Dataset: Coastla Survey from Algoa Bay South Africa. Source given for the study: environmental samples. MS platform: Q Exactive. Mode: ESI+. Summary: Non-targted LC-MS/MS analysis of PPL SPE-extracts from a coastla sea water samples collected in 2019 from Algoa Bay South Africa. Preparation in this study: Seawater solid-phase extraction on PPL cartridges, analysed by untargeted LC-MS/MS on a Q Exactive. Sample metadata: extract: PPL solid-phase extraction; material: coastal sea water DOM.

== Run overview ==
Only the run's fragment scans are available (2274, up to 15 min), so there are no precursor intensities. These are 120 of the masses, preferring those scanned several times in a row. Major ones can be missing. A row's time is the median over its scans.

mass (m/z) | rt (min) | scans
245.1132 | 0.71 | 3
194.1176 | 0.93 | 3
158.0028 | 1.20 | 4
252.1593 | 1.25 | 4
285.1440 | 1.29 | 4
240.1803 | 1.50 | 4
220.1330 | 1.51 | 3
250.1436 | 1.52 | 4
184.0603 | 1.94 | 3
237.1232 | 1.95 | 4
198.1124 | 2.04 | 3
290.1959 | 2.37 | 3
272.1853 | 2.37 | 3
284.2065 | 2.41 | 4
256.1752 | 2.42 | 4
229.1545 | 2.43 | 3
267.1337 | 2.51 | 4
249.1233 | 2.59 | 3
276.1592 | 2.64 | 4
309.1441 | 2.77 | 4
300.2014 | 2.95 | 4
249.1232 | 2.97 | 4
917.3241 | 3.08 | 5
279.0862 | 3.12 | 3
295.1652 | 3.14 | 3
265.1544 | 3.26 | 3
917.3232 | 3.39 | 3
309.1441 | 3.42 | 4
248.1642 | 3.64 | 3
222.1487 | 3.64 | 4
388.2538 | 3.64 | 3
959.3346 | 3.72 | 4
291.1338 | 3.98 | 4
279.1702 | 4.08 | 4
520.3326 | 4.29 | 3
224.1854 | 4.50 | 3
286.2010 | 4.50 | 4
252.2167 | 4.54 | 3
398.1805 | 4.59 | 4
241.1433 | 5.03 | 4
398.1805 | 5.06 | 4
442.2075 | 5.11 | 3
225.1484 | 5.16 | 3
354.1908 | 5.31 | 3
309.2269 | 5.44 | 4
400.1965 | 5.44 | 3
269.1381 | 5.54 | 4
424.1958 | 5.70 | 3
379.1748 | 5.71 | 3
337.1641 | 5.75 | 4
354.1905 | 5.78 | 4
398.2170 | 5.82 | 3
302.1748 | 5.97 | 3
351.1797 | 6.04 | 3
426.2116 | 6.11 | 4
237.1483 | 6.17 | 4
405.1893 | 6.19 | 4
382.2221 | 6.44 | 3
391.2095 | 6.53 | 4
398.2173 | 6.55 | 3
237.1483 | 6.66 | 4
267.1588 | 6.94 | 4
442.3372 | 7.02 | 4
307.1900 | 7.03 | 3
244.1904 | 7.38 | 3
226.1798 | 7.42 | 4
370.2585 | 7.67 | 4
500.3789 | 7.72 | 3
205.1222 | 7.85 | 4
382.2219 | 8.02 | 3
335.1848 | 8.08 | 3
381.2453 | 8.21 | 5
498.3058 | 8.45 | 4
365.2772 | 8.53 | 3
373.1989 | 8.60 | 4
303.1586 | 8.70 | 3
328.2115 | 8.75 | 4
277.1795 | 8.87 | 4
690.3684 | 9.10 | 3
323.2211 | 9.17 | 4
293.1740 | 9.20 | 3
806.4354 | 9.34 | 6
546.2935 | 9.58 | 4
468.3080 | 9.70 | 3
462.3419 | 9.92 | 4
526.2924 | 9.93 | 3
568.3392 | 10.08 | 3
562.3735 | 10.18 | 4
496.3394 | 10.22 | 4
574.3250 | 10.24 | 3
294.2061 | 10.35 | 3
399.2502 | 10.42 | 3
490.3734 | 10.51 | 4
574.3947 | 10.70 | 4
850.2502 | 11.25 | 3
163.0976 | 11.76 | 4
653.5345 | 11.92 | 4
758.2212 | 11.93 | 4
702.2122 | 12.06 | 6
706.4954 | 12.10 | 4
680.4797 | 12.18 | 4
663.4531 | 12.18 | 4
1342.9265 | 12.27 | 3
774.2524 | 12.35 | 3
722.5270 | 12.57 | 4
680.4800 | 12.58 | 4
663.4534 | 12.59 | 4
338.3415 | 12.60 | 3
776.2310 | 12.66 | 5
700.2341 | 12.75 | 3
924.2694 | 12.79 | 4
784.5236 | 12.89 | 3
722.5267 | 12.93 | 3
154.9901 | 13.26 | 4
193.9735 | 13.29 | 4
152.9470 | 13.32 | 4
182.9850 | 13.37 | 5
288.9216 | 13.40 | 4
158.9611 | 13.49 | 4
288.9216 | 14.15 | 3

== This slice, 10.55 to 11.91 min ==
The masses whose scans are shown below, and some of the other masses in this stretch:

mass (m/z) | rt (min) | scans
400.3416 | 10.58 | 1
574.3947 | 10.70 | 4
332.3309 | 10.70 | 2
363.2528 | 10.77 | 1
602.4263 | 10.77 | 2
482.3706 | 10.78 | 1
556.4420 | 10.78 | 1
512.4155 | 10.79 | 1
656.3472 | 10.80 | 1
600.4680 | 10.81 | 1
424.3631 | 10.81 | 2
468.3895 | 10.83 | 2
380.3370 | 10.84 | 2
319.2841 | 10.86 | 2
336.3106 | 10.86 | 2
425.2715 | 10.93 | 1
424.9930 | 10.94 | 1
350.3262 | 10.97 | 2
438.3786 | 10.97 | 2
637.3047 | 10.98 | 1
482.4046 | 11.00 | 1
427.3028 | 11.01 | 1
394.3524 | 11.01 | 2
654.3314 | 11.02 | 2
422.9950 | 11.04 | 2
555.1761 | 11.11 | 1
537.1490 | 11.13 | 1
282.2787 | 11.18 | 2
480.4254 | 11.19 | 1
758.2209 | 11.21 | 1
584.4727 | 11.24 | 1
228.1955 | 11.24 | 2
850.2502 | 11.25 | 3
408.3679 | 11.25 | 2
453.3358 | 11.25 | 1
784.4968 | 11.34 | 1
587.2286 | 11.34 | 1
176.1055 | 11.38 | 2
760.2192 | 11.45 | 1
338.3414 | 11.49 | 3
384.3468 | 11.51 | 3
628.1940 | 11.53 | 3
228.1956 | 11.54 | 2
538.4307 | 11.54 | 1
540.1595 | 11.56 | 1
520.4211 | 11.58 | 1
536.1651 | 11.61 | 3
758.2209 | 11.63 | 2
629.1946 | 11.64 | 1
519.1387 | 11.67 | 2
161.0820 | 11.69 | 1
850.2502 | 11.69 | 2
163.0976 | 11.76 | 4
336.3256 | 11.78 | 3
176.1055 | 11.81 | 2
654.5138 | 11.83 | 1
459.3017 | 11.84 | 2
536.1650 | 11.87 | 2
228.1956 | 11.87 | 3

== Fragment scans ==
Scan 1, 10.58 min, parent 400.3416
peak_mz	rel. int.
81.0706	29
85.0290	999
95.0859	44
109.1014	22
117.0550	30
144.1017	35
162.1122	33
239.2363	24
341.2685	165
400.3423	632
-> Composition C23H46NO4+; not identified further. (p = 1.00). Class: Fatty Acyls.
Peaks:
85.0290 C4H5O2+
95.0859 C7H11+
341.2685 C20H37O4+
400.3423 C23H46NO4+ (precursor)

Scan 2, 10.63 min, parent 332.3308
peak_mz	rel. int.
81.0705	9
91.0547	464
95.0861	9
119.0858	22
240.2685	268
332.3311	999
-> Composition C23H42N+; not identified further. (p = 1.00). Class: Benzene and substituted derivatives.
Peaks:
91.0547 C7H7+
119.0858 C9H11+
240.2685 C16H34N+
332.3311 C23H42N+ (precursor)

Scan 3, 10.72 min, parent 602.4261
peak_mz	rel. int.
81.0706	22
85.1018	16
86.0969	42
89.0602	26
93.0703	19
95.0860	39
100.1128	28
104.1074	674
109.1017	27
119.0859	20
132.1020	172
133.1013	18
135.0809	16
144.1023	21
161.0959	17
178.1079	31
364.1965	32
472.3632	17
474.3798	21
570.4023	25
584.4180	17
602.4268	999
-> C32H60NO9+ fits the precursor's mass; [M+H]+ of C32H59NO9. Structure not assigned.
Peaks:
86.0969 C5H12N+
95.0860 C7H11+
100.1128 C6H14N+
104.1074 C5H14NO+
132.1020 C6H14NO2+
178.1079 C7H16NO4+
364.1965 C16H30NO8+
602.4268 C32H60NO9+ (precursor)

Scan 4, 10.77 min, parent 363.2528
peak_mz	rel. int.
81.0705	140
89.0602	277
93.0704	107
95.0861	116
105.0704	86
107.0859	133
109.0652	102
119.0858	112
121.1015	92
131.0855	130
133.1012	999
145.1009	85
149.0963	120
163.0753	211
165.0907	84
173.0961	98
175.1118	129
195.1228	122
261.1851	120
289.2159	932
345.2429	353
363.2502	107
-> Likely formula C22H34O4 ([M+H]+, ion C22H35O4+). (p = 0.85).
Peaks:
81.0705 C6H9+
93.0704 C7H9+
95.0861 C7H11+
105.0704 C8H9+
107.0859 C8H11+
109.0652 C7H9O+
119.0858 C9H11+
121.1015 C9H13+
131.0855 C10H11+
145.1009 C11H13+
149.0963 C10H13O+
163.0753 C10H11O2+
165.0907 C10H13O2+
173.0961 C12H13O+
175.1118 C12H15O+
261.1851 C17H25O2+
289.2159 C19H29O2+
345.2429 C22H33O3+
363.2502 C22H35O4+ (precursor)

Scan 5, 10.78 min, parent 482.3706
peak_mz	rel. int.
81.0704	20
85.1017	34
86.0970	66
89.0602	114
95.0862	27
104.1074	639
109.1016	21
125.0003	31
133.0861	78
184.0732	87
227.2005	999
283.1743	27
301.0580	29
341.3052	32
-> Composition C24H52NO8+; not identified further. (p = 0.97). Class: Fatty Acyls.
Peaks:
89.0602 C4H9O2+
227.2005 C14H27O2+

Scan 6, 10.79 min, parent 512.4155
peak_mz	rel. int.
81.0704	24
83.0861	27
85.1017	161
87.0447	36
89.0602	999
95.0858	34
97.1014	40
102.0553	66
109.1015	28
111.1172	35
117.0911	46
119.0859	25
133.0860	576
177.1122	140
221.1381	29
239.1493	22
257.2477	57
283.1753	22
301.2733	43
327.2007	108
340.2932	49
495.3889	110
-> Composition C26H58NO8+; not identified further. (p = 0.99). Class: Organooxygen compounds.
Peaks:
85.1017 C6H13+
89.0602 C4H9O2+
117.0911 C6H13O2+
177.1122 C8H17O4+
257.2477 C16H33O2+
495.3889 C26H55O8+

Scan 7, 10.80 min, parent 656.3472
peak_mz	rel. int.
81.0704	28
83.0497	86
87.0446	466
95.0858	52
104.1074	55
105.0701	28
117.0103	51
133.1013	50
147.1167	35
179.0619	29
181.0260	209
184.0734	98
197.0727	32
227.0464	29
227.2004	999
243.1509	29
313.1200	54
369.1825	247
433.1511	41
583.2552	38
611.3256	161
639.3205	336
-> Formula only (level 4): C38H52NO5P, [M+Na]+.
Peaks:
83.0497 C5H7O+
87.0446 C4H7O2+
95.0858 C7H11+
104.1074 C5H14NO+
227.2004 C14H27O2+
611.3256 C37H49NaO4P+
639.3205 C38H49NaO5P+

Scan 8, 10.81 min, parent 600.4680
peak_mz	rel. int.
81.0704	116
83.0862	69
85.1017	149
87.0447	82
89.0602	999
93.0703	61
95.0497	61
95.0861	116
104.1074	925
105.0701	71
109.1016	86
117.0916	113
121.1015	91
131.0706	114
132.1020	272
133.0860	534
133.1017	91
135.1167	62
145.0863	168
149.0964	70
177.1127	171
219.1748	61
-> Composition C30H66NO10+; not identified further. (p = 1.00).
Peaks:
81.0704 C6H9+
83.0862 C6H11+
85.1017 C6H13+
87.0447 C4H7O2+
89.0602 C4H9O2+
93.0703 C7H9+
95.0497 C6H7O+
95.0861 C7H11+
105.0701 C8H9+
109.1016 C8H13+
117.0916 C6H13O2+
121.1015 C9H13+
131.0706 C6H11O3+
135.1167 C10H15+
145.0863 C7H13O3+
149.0964 C10H13O+
177.1127 C8H17O4+
219.1748 C15H23O+

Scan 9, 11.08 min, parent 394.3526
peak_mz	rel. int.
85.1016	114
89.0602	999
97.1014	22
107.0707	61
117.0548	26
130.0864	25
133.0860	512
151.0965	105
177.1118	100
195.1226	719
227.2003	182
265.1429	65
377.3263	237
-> Likely formula C21H44O5 ([M+NH4]+, ion C21H48NO5+). (p = 0.95). Class: Organooxygen compounds.
Peaks:
85.1016 C6H13+
107.0707 C4H11O3+
151.0965 C6H15O4+
195.1226 C8H19O5+
377.3263 C21H45O5+
Candidates for C21H44O5 [M+NH4]+, with the chance of each:
2-[2-[2-(2-tridecoxyethoxy)ethoxy]ethoxy]ethanol, CCCCCCCCCCCCCOCCOCCOCCOCCO: 0.13
2-[2-[2-(2-tridecan-7-yloxyethoxy)ethoxy]ethoxy]ethanol, CCCCCCC(CCCCCC)OCCOCCOCCOCCO: 0.06
CCCCCCCCCCCC(C)OCCOCCOCCOCCO (in silico): 0.04
not listed: 0.77

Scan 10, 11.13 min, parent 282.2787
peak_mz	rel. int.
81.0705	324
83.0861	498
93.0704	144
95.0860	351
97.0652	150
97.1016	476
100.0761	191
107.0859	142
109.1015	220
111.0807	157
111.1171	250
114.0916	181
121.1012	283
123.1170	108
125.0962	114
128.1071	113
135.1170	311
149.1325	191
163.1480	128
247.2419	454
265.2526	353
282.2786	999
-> FA 18:1 amide, C18H35NO, [M+H]+ (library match). Class: fatty acid amide.
Peaks:
81.0705 C6H9+
83.0861 C6H11+
93.0704 C7H9+
95.0860 C7H11+
97.0652 C6H9O+
97.1016 C7H13+
100.0761 C5H10NO+
107.0859 C8H11+
109.1015 C8H13+
111.0807 C7H11O+
111.1171 C8H15+
114.0916 C6H12NO+
121.1012 C9H13+
123.1170 C9H15+
125.0962 C8H13O+
128.1071 C7H14NO+
135.1170 C10H15+
149.1325 C11H17+
247.2419 C18H31+
265.2526 C18H33O+
282.2786 C18H36NO+ (precursor)

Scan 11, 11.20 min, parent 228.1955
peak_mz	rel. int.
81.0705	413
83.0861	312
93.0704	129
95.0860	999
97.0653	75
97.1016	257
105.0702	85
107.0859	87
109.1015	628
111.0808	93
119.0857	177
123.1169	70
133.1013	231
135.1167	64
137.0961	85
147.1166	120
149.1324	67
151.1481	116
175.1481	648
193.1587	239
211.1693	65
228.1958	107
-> Composition C13H26NO2+; not identified further. (p = 1.00). Class: Fatty Acyls.
Peaks:
81.0705 C6H9+
83.0861 C6H11+
93.0704 C7H9+
95.0860 C7H11+
97.0653 C6H9O+
97.1016 C7H13+
105.0702 C8H9+
107.0859 C8H11+
109.1015 C8H13+
111.0808 C7H11O+
119.0857 C9H11+
123.1169 C9H15+
135.1167 C10H15+
147.1166 C11H15+
149.1324 C11H17+
151.1481 C11H19+
175.1481 C13H19+
193.1587 C13H21O+
211.1693 C13H23O2+
228.1958 C13H26NO2+ (precursor)

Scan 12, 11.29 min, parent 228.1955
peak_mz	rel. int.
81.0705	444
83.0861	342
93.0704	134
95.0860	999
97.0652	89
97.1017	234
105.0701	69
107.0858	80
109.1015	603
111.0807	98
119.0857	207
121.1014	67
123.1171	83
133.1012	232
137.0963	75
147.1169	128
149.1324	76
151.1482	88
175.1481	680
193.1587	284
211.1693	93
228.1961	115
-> Composition C13H26NO2+; not identified further. (p = 1.00). Class: Fatty Acyls.
Peaks:
81.0705 C6H9+
83.0861 C6H11+
93.0704 C7H9+
95.0860 C7H11+
97.0652 C6H9O+
97.1017 C7H13+
105.0701 C8H9+
107.0858 C8H11+
109.1015 C8H13+
111.0807 C7H11O+
119.0857 C9H11+
121.1014 C9H13+
123.1171 C9H15+
147.1169 C11H15+
149.1324 C11H17+
151.1482 C11H19+
175.1481 C13H19+
193.1587 C13H21O+
211.1693 C13H23O2+
228.1961 C13H26NO2+ (precursor)

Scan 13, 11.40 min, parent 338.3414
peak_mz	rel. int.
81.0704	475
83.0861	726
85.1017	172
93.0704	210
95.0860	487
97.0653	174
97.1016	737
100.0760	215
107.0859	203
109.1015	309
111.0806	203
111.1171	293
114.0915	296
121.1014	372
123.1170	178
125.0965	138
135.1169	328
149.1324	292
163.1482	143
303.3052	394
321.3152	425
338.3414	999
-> Composition C22H44NO+; not identified further. (p = 1.00). Class: Fatty Acyls.
Peaks:
81.0704 C6H9+
83.0861 C6H11+
85.1017 C6H13+
93.0704 C7H9+
95.0860 C7H11+
97.0653 C6H9O+
97.1016 C7H13+
100.0760 C5H10NO+
107.0859 C8H11+
109.1015 C8H13+
111.0806 C7H11O+
111.1171 C8H15+
114.0915 C6H12NO+
121.1014 C9H13+
123.1170 C9H15+
125.0965 C8H13O+
135.1169 C10H15+
149.1324 C11H17+
163.1482 C12H19+
303.3052 C22H39+
321.3152 C22H41O+
338.3414 C22H44NO+ (precursor)

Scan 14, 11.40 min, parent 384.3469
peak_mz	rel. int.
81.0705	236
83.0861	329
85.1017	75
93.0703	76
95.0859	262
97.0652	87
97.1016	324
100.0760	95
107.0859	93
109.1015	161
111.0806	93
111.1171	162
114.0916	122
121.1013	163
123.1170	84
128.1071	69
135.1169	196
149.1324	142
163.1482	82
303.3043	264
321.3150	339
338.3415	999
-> Likely formula C23H45NO3 ([M+H]+, ion C23H46NO3+). (p = 0.98).
Peaks:
81.0705 C6H9+
83.0861 C6H11+
85.1017 C6H13+
93.0703 C7H9+
95.0859 C7H11+
97.0652 C6H9O+
97.1016 C7H13+
100.0760 C5H10NO+
107.0859 C8H11+
109.1015 C8H13+
111.0806 C7H11O+
111.1171 C8H15+
114.0916 C6H12NO+
121.1013 C9H13+
123.1170 C9H15+
128.1071 C7H14NO+
135.1169 C10H15+
149.1324 C11H17+
163.1482 C12H19+
321.3150 C22H41O+
338.3415 C22H44NO+
Candidates for C23H45NO3 [M+H]+, with the chance of each:
23-amino-23-oxotricosanoic acid, NC(=O)CCCCCCCCCCCCCCCCCCCCCC(=O)O: 0.14
not listed: 0.86

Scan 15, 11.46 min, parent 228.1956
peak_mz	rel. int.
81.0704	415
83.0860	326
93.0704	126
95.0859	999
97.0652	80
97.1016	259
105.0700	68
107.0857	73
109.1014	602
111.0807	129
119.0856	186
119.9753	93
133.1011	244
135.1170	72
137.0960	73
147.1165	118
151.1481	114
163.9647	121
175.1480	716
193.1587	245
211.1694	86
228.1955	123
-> Composition C13H26NO2+; not identified further. (p = 1.00). Class: Fatty Acyls.
Peaks:
81.0704 C6H9+
83.0860 C6H11+
93.0704 C7H9+
95.0859 C7H11+
97.0652 C6H9O+
97.1016 C7H13+
105.0700 C8H9+
107.0857 C8H11+
109.1014 C8H13+
111.0807 C7H11O+
119.0856 C9H11+
135.1170 C10H15+
147.1165 C11H15+
151.1481 C11H19+
175.1480 C13H19+
193.1587 C13H21O+
211.1694 C13H23O2+
228.1955 C13H26NO2+ (precursor)

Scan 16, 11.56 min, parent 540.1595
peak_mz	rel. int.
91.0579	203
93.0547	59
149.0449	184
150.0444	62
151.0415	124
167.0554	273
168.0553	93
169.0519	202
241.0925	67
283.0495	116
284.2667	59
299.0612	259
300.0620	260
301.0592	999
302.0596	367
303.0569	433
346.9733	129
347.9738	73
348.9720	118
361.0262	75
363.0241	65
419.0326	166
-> Low-mass fragments fit 149.0449 C5H9O5+, 93.0547 C3H9O3+.

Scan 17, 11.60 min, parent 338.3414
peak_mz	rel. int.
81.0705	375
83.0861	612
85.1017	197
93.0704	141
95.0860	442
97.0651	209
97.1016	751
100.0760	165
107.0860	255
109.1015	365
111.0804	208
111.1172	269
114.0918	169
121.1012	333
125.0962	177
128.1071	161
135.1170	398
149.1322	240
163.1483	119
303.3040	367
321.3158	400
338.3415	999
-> Composition C22H44NO+; not identified further. (p = 1.00). Class: Fatty Acyls.
Peaks:
81.0705 C6H9+
83.0861 C6H11+
85.1017 C6H13+
93.0704 C7H9+
95.0860 C7H11+
97.0651 C6H9O+
97.1016 C7H13+
100.0760 C5H10NO+
107.0860 C8H11+
109.1015 C8H13+
111.0804 C7H11O+
111.1172 C8H15+
114.0918 C6H12NO+
121.1012 C9H13+
125.0962 C8H13O+
128.1071 C7H14NO+
135.1170 C10H15+
149.1322 C11H17+
163.1483 C12H19+
321.3158 C22H41O+
338.3415 C22H44NO+ (precursor)

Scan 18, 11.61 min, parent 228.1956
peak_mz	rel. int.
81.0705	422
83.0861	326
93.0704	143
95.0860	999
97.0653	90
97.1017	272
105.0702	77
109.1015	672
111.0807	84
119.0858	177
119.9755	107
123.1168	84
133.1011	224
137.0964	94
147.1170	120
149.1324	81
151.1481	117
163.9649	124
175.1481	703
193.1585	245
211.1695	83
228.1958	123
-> Composition C13H26NO2+; not identified further. (p = 1.00). Class: Fatty Acyls.
Peaks:
81.0705 C6H9+
83.0861 C6H11+
93.0704 C7H9+
95.0860 C7H11+
97.0653 C6H9O+
97.1017 C7H13+
105.0702 C8H9+
109.1015 C8H13+
111.0807 C7H11O+
119.0858 C9H11+
123.1168 C9H15+
147.1170 C11H15+
149.1324 C11H17+
151.1481 C11H19+
175.1481 C13H19+
193.1585 C13H21O+
211.1695 C13H23O2+
228.1958 C13H26NO2+ (precursor)

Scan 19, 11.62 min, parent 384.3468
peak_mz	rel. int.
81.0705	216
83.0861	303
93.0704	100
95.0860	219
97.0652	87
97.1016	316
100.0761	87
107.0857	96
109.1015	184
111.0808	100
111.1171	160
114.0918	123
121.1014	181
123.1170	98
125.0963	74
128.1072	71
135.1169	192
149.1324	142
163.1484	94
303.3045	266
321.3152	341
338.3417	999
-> Likely formula C23H45NO3 ([M+H]+, ion C23H46NO3+). (p = 0.98).
Peaks:
81.0705 C6H9+
83.0861 C6H11+
93.0704 C7H9+
95.0860 C7H11+
97.0652 C6H9O+
97.1016 C7H13+
100.0761 C5H10NO+
107.0857 C8H11+
109.1015 C8H13+
111.0808 C7H11O+
111.1171 C8H15+
114.0918 C6H12NO+
121.1014 C9H13+
123.1170 C9H15+
125.0963 C8H13O+
128.1072 C7H14NO+
135.1169 C10H15+
149.1324 C11H17+
163.1484 C12H19+
303.3045 C22H39+
321.3152 C22H41O+
338.3417 C22H44NO+
Candidates for C23H45NO3 [M+H]+, with the chance of each:
23-amino-23-oxotricosanoic acid, NC(=O)CCCCCCCCCCCCCCCCCCCCCC(=O)O: 0.14
not listed: 0.86

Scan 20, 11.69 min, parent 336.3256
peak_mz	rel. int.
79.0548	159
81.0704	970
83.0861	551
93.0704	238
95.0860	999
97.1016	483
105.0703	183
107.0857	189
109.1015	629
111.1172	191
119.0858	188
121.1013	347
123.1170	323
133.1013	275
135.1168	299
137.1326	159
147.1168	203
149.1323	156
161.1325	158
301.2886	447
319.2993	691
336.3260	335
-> Likely formula C22H41NO ([M+H]+, ion C22H42NO+). (p = 0.95).
Peaks:
79.0548 C6H7+
81.0704 C6H9+
83.0861 C6H11+
93.0704 C7H9+
95.0860 C7H11+
97.1016 C7H13+
105.0703 C8H9+
107.0857 C8H11+
109.1015 C8H13+
111.1172 C8H15+
119.0858 C9H11+
121.1013 C9H13+
123.1170 C9H15+
135.1168 C10H15+
137.1326 C10H17+
147.1168 C11H15+
149.1323 C11H17+
161.1325 C12H17+
319.2993 C22H39O+
336.3260 C22H42NO+ (precursor)

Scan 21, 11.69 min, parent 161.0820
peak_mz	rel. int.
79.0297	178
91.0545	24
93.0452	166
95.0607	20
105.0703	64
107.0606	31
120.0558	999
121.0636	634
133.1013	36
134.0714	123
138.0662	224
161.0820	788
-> Composition C8H9N4+; not identified further. (p = 1.00).
Peaks:
79.0297 C4H3N2+
93.0452 C5H5N2+
120.0558 C6H6N3+
121.0636 C6H7N3+•
134.0714 C7H8N3+
161.0820 C8H9N4+ (precursor)

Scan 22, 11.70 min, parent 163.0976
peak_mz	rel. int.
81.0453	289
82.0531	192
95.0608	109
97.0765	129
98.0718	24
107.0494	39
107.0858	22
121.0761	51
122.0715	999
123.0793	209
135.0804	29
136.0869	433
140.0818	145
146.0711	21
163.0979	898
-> Composition C8H11N4+; not identified further. (p = 1.00).
Peaks:
81.0453 C4H5N2+
95.0608 C5H7N2+
97.0765 C5H9N2+
121.0761 C7H9N2+
122.0715 C6H8N3+
123.0793 C6H9N3+•
136.0869 C7H10N3+
163.0979 C8H11N4+ (precursor)

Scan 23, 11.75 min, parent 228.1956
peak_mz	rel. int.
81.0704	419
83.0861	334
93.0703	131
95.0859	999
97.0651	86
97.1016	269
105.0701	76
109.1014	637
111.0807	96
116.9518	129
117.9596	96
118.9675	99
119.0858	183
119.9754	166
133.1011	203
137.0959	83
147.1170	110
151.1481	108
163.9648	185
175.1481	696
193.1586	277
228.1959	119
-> Composition C13H26NO2+; not identified further. (p = 1.00). Class: Fatty Acyls.
Peaks:
81.0704 C6H9+
83.0861 C6H11+
93.0703 C7H9+
95.0859 C7H11+
97.0651 C6H9O+
97.1016 C7H13+
105.0701 C8H9+
109.1014 C8H13+
111.0807 C7H11O+
119.0858 C9H11+
147.1170 C11H15+
151.1481 C11H19+
175.1481 C13H19+
193.1586 C13H21O+
228.1959 C13H26NO2+ (precursor)

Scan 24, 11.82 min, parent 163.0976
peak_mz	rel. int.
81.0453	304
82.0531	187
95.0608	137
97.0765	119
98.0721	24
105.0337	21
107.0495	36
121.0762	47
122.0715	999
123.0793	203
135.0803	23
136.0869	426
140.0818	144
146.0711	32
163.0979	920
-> Composition C8H11N4+; not identified further. (p = 1.00).
Peaks:
81.0453 C4H5N2+
95.0608 C5H7N2+
97.0765 C5H9N2+
121.0762 C7H9N2+
122.0715 C6H8N3+
123.0793 C6H9N3+•
136.0869 C7H10N3+
163.0979 C8H11N4+ (precursor)

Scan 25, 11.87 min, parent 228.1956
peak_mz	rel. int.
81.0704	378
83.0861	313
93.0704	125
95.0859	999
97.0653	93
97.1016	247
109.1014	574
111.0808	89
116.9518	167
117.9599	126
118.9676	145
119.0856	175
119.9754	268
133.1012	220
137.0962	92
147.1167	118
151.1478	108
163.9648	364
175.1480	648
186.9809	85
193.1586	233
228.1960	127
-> Composition C13H26NO2+; not identified further. (p = 1.00).
Peaks:
81.0704 C6H9+
83.0861 C6H11+
93.0704 C7H9+
95.0859 C7H11+
97.0653 C6H9O+
97.1016 C7H13+
109.1014 C8H13+
111.0808 C7H11O+
119.0856 C9H11+
147.1167 C11H15+
151.1478 C11H19+
175.1480 C13H19+
193.1586 C13H21O+
228.1960 C13H26NO2+ (precursor)

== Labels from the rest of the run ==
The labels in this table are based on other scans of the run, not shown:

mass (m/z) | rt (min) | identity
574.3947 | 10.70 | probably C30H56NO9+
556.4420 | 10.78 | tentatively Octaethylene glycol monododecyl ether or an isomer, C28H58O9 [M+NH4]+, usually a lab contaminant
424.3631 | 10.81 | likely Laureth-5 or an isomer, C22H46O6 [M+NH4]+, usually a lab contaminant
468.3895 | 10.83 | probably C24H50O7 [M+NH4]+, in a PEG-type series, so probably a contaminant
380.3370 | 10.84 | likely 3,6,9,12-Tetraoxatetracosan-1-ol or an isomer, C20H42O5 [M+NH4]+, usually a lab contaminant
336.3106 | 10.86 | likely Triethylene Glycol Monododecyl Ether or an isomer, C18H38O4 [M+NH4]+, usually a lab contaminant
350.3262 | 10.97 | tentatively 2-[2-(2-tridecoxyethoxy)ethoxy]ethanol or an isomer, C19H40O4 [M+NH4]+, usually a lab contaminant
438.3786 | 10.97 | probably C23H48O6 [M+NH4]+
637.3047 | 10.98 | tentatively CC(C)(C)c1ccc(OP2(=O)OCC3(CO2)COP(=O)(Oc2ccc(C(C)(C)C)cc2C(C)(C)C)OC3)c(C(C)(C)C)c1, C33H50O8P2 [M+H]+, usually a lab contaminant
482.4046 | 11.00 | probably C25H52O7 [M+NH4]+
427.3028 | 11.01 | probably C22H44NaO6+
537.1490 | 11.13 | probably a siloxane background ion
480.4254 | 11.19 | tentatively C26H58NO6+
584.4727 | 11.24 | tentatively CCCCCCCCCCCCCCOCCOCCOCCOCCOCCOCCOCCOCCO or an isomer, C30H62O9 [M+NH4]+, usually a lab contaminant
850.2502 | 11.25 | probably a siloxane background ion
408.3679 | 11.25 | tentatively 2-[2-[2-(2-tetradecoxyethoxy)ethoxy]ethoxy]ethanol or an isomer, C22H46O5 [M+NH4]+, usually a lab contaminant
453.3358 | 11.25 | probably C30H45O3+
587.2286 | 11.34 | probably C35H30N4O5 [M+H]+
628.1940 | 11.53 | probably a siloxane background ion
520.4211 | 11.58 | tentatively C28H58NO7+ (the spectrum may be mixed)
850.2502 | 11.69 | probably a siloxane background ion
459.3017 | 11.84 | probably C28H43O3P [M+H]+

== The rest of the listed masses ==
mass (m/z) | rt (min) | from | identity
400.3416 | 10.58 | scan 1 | C23H46NO4+
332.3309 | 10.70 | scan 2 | C23H42N+
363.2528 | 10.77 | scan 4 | probably C22H34O4 [M+H]+
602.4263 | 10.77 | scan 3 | probably C32H59NO9 [M+H]+
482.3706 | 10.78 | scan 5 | C24H52NO8+
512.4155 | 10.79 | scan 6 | C26H58NO8+, in a PEG-type series, so probably a contaminant
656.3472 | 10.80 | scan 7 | probably C38H52NO5P [M+Na]+
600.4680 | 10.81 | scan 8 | C30H66NO10+, in a PEG-type series, so probably a contaminant
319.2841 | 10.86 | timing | probably [M+H]+ of the molecule that gives 336.3106 (likely Triethylene Glycol Monododecyl Ether or an isomer), usually a lab contaminant
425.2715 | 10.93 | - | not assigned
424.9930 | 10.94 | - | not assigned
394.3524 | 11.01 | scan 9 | probably C21H44O5 [M+NH4]+
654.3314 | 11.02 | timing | probably [M+NH4]+ of the molecule that gives 637.3047 (C33H50O8P2), usually a lab contaminant
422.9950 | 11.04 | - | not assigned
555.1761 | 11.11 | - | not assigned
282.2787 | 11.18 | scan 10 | putatively FA 18:1 amide, C18H35NO [M+H]+, usually a lab contaminant
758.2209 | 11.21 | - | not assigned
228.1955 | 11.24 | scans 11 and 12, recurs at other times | C13H26NO2+ (perhaps background, or a peak's tail)
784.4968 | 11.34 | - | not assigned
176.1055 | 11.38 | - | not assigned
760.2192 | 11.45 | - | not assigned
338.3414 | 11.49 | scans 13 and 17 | C22H44NO+
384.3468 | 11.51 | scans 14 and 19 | probably C23H45NO3 [M+H]+
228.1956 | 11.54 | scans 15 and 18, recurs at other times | C13H26NO2+ (perhaps background, or a peak's tail)
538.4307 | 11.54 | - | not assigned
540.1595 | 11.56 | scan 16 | not assigned
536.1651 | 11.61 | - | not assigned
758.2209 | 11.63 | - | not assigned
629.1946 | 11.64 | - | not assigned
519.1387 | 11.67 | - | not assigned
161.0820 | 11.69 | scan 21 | C8H9N4+
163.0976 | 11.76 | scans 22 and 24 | C8H11N4+
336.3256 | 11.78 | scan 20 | probably C22H41NO [M+H]+
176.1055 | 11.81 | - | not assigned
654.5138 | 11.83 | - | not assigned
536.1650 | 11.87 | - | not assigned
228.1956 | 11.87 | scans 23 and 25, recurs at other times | C13H26NO2+ (perhaps background, or a peak's tail)

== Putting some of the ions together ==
- At 10.86 min, 2 masses probably come from one molecule, likely Triethylene Glycol Monododecyl Ether or an isomer (C18H38O4), usually a lab contaminant: 336.3106 [M+NH4]+ and 319.2841 [M+H]+.
- At 10.98 min, 2 masses probably come from one molecule, tentatively CC(C)(C)c1ccc(OP2(=O)OCC3(CO2)COP(=O)(Oc2ccc(C(C)(C)C)cc2C(C)(C)C)OC3)c(C(C)(C)C)c1 (C33H50O8P2), usually a lab contaminant: 637.3047 [M+H]+ and 654.3314 [M+NH4]+.